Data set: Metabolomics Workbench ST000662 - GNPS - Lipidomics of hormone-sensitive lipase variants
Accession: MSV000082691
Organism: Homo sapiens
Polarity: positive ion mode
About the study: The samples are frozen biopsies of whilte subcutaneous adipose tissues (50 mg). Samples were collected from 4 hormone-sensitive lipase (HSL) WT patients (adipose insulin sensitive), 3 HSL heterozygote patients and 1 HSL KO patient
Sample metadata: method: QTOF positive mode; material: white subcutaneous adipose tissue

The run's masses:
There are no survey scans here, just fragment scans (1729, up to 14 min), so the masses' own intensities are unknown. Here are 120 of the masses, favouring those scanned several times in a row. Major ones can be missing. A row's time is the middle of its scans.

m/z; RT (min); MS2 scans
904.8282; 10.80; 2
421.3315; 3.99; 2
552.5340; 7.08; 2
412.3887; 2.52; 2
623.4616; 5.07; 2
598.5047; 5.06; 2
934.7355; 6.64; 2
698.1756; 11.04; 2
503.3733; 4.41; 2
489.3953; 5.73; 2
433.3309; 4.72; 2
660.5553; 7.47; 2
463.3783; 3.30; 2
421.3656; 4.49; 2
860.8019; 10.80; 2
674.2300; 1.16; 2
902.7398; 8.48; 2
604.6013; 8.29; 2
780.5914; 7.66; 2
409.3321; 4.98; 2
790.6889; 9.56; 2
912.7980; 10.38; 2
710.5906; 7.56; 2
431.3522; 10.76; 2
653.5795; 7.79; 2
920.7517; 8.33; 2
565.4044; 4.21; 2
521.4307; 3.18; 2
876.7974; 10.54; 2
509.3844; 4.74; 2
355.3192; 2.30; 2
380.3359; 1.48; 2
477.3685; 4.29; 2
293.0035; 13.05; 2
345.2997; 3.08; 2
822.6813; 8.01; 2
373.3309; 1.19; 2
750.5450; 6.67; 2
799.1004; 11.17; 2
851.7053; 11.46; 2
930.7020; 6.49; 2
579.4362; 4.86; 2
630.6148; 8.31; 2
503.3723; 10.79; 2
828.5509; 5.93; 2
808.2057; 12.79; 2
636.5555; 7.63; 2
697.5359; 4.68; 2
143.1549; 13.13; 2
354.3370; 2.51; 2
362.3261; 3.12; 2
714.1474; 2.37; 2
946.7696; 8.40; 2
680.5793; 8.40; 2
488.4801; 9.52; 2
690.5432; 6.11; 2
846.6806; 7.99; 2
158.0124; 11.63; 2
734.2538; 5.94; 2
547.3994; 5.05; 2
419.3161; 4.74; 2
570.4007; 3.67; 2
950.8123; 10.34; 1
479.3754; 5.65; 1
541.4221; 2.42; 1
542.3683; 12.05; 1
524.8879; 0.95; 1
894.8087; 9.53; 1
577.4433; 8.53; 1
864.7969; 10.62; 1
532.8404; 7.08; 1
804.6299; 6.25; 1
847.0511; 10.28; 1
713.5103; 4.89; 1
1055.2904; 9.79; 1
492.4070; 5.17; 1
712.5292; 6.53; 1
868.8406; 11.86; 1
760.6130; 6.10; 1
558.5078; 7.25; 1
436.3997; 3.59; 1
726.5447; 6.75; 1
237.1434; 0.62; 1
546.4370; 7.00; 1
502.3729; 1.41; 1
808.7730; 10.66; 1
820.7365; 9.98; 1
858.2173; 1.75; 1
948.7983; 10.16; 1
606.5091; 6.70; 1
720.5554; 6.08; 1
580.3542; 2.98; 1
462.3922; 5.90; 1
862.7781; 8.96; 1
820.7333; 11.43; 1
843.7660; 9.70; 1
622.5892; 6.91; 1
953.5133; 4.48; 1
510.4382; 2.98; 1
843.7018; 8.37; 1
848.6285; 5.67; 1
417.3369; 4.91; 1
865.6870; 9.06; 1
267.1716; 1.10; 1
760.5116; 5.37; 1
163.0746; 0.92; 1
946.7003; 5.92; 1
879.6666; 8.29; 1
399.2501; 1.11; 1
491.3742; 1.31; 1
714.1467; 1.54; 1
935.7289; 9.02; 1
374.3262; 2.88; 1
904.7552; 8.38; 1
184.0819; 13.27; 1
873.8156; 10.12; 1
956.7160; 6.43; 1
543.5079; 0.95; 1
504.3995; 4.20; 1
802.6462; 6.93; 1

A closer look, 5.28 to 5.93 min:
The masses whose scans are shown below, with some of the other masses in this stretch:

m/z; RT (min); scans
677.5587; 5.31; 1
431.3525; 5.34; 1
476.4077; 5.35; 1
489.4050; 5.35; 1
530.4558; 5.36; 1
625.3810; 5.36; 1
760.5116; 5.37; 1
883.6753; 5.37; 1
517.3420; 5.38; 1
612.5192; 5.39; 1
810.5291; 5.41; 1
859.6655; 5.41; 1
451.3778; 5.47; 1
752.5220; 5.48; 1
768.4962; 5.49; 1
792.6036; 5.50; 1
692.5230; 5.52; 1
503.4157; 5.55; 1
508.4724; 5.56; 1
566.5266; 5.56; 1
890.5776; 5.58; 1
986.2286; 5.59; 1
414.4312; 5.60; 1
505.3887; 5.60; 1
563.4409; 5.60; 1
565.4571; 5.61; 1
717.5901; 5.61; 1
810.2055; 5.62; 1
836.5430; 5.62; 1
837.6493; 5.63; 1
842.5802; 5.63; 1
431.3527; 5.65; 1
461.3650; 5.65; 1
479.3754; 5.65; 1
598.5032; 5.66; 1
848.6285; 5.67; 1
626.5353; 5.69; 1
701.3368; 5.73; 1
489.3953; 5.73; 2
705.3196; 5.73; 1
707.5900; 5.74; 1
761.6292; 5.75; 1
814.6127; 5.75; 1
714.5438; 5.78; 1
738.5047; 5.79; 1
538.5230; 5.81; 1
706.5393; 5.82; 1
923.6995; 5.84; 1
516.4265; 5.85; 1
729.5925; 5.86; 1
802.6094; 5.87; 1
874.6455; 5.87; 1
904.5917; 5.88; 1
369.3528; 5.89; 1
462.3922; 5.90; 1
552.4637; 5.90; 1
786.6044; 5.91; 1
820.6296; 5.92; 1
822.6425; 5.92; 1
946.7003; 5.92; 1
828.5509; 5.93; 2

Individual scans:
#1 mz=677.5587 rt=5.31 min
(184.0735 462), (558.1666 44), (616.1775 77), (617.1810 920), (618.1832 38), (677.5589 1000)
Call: Lipid: SM 32:0;O2 (C37H77N2O6P, [M+H]+). Sum composition; the individual chains are not resolved.

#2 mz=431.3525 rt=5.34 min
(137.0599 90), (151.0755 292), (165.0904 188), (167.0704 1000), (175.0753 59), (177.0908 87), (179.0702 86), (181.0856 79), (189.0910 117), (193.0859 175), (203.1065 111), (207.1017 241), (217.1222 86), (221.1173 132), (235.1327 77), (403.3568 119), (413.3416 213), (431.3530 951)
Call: Fragment formulas: 413.3416 C28H45O2+, 207.1017 C12H15O3+, 193.0859 C11H13O3+, 167.0704 C9H11O3+, 165.0904 C10H13O2+, 151.0755 C9H11O2+. Ion formula C28H47O3+; adduct and structure open.

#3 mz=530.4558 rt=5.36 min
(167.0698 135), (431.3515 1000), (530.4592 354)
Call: Formula candidates: C34H60NO3+, score 0.76. If right, neutral C34H59NO3, [M+H]+. If C34H60NO3+: assigned ions: 431.3515 C28H47O3+, 167.0698 C9H11O3+. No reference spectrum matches.

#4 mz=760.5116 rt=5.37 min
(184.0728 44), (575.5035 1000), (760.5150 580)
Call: phosphatidylserine; PS 34:2; C40H74NO10P; [M+H]+.

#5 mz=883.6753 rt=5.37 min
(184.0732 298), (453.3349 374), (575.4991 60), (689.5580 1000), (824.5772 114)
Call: Ion formula C56H92NaO6+; adduct and structure open. This ion alone may not settle the call.

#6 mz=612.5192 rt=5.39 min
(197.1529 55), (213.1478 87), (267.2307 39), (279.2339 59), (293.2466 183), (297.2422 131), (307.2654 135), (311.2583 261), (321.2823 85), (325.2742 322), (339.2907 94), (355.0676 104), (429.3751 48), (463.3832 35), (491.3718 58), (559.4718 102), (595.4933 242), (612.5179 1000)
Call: Neutral losses: NH3 to 595.4933. Peaks explained: 595.4933 C36H67O6+, 325.2742 C20H37O3+, 311.2583 C19H35O3+, 293.2466 C19H33O2+. Best ion formula, uncertain: C36H70NO6+.

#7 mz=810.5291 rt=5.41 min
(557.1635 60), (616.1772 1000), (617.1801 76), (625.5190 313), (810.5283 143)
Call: Level 3: PS 38:5 | C44H76NO10P | [M+H]+.

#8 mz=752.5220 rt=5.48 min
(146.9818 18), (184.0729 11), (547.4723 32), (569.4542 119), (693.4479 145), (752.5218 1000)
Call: C40H76NNaO8P+; most likely C40H76NO8P as [M+Na]+. No structure assigned. Likely class: Glycerophospholipids.

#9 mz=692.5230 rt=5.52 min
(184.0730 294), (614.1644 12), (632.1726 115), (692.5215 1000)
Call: Fragments are those of a phosphatidylcholine. Mass fits PC 29:0, C37H74NO8P, as [M+H]+.

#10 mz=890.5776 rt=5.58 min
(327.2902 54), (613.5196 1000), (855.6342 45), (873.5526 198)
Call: Level 3: PI 37:4 | C46H81O13P | [M+NH4]+. Sum composition; the individual chains are not resolved.

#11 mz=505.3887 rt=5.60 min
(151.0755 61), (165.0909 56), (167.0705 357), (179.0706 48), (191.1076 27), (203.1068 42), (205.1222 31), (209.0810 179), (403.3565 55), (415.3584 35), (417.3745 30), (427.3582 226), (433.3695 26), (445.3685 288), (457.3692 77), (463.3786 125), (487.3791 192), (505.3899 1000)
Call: Assigned product ions: 445.3685 C29H49O3+, 167.0705 C9H11O3+. Formula only (level 4): ion C31H53O5+; adduct uncertain.

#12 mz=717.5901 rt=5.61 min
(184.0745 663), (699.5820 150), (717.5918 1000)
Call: Assigned product ions: 699.5820 C40H80N2O5P+, 184.0745 C5H15NO4P+. Level 3: SM 35:1;O2 | C40H81N2O6P | [M+H]+.

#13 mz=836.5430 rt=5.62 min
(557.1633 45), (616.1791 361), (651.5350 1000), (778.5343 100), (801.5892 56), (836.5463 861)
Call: phosphatidylserine; PS 40:6; C46H78NO10P; [M+H]+.

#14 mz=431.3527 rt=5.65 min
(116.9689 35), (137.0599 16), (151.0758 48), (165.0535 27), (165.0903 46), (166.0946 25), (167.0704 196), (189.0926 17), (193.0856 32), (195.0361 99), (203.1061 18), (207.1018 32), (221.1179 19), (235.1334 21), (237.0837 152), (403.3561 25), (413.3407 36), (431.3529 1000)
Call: Best ion formula, uncertain: C28H47O3+.
Structure candidates for C28H46O3 [M+H]+, most likely first:
CC(=CCC1=C(O)C(C)=C(C)C(=O)C1=O)CCCC(C)CCCC(C)CCCC(C)C, p=0.12
CC1=C(C)C2=C(CCC(C)(CCCC(C)CCCC(C)CCCC(C)C)O2)C(=O)C1=O, p=0.10
Cc1c(O)cc2c(c1C)OC(C)(CCCC(C)CCCC(C)CCCC(C)C)CC2=O, p=0.04
Cc1cc2c(c(C)c1O)C(=O)CC(C)(CCCC(C)CCCC(C)CCCC(C)C)O2, p=0.03
not listed, p=0.71

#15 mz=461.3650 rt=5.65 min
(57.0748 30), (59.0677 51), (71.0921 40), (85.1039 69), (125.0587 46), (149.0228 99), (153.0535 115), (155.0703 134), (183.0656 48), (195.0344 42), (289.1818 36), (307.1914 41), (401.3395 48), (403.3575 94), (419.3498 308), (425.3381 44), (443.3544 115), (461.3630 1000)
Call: Neutral losses: H2O to 443.3544. No confident formula. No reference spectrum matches.

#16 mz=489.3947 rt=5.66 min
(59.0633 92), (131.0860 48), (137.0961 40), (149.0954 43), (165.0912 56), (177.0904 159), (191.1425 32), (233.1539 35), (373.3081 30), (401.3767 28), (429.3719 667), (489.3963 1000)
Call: Ion formula C31H53O4+; adduct and structure open.

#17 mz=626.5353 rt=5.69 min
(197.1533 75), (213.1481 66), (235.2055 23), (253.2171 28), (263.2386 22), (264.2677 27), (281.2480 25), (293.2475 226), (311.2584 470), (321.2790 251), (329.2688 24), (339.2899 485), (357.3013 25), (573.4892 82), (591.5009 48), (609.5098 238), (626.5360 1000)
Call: C37H72NO6+; most likely C37H68O6 as [M+NH4]+. No structure assigned.

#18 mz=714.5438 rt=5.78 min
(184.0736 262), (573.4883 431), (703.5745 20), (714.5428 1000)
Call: Level 3: PC O-32:3 | C40H76NO7P | [M+H]+.

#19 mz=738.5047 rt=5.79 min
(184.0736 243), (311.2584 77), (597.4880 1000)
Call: Ion formula C41H73NO8P+; adduct and structure open. Likely class: Glycerophospholipids.

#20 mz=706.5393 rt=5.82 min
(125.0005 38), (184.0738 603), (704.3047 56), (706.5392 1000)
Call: Assigned product ions: 184.0738 C5H15NO4P+, 125.0005 C2H6O4P+. [M+H]+ of PC 30:0, C38H76NO8P (rule-based lipid annotation).

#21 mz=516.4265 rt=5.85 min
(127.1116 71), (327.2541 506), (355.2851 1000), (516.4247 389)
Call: C29H58NO6+; most likely C29H54O6 as [M+NH4]+. No structure assigned. Likely class: Glycerolipids.

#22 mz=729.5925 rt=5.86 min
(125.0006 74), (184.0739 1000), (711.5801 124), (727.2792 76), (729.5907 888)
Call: Level 3: SM 36:2;O2 | C41H81N2O6P | [M+H]+.

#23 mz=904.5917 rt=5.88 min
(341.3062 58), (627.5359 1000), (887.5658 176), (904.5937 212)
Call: Assigned product ions: 887.5658 C47H84O13P+, 627.5359 C41H71O4+, 341.3062 C21H41O3+. C47H87NO13P+; most likely C47H83O13P as [M+NH4]+. No structure assigned. Likely class: Glycerophospholipids.

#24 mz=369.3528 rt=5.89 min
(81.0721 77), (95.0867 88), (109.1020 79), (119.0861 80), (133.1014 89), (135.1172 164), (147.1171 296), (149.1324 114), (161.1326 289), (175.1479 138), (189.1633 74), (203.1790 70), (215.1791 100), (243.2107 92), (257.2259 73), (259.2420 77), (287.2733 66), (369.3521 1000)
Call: Ion formula C27H45+; adduct and structure open. Likely class: Steroids and steroid derivatives.

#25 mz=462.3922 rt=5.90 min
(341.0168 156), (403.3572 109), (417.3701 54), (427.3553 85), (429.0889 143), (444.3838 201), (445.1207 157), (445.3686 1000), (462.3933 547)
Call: Assigned ions: 445.3686 C29H49O3+, 444.3838 C29H50NO2+. Ion formula C29H52NO3+; adduct and structure open.

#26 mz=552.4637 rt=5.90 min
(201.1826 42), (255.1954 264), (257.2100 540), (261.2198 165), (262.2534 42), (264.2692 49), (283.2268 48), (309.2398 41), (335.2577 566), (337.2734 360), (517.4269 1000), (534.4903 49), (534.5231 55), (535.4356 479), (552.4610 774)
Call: Fragments: 517.4269 C33H57O4+, 335.2577 C21H35O3+, 257.2100 C15H29O3+. [M+NH4]+ of DG 30:3, C33H58O5 (rule-based lipid annotation).

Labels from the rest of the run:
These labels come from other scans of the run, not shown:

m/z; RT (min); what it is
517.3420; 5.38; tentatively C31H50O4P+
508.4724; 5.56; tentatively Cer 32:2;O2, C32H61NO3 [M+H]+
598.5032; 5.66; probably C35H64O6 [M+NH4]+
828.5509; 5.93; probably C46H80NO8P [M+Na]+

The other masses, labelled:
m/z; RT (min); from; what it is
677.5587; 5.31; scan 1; SM 32:0;O2, C37H77N2O6P [M+H]+
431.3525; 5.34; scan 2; C28H47O3+
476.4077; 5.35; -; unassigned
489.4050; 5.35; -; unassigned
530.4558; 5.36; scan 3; unassigned
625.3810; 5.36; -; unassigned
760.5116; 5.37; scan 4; PS 34:2, C40H74NO10P [M+H]+
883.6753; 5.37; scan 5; probably C56H92NaO6+
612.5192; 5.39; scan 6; tentatively C36H70NO6+
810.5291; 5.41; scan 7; PS 38:5, C44H76NO10P [M+H]+
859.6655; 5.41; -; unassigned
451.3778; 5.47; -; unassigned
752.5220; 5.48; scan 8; probably C40H76NO8P [M+Na]+
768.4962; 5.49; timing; probably [M+K]+ of the molecule that gives 752.5220 (C40H76NO8P)
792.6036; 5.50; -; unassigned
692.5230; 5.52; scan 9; PC 29:0, C37H74NO8P [M+H]+
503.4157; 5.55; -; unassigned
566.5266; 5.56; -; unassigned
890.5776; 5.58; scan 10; PI 37:4, C46H81O13P [M+NH4]+
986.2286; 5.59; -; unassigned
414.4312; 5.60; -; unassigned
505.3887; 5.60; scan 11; C31H53O5+
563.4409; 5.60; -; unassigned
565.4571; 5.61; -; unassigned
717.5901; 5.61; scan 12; SM 35:1;O2, C40H81N2O6P [M+H]+
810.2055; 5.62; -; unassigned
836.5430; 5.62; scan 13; PS 40:6, C46H78NO10P [M+H]+
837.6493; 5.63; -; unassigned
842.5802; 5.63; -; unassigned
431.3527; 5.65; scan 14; tentatively C28H47O3+
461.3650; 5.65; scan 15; unassigned
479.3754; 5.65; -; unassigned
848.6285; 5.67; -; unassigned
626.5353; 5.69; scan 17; probably C37H68O6 [M+NH4]+
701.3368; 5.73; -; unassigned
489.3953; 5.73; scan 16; C31H53O4+
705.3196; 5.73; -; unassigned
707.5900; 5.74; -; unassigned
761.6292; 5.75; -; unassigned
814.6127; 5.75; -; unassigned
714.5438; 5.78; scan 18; PC O-32:3, C40H76NO7P [M+H]+
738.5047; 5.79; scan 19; C41H73NO8P+
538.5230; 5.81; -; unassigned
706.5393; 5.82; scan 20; PC 30:0, C38H76NO8P [M+H]+
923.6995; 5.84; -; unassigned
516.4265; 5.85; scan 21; probably C29H54O6 [M+NH4]+
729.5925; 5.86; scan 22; SM 36:2;O2, C41H81N2O6P [M+H]+
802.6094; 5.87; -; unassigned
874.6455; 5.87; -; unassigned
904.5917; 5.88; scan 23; probably C47H83O13P [M+NH4]+
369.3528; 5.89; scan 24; C27H45+
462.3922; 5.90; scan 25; C29H52NO3+
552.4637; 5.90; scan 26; DG 30:3, C33H58O5 [M+NH4]+
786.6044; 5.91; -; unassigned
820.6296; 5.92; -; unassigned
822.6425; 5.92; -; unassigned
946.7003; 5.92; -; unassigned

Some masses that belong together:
- At 5.48 min, 2 masses probably come from one molecule, C40H76NO8P: 752.5220 [M+Na]+ and 768.4962 [M+K]+.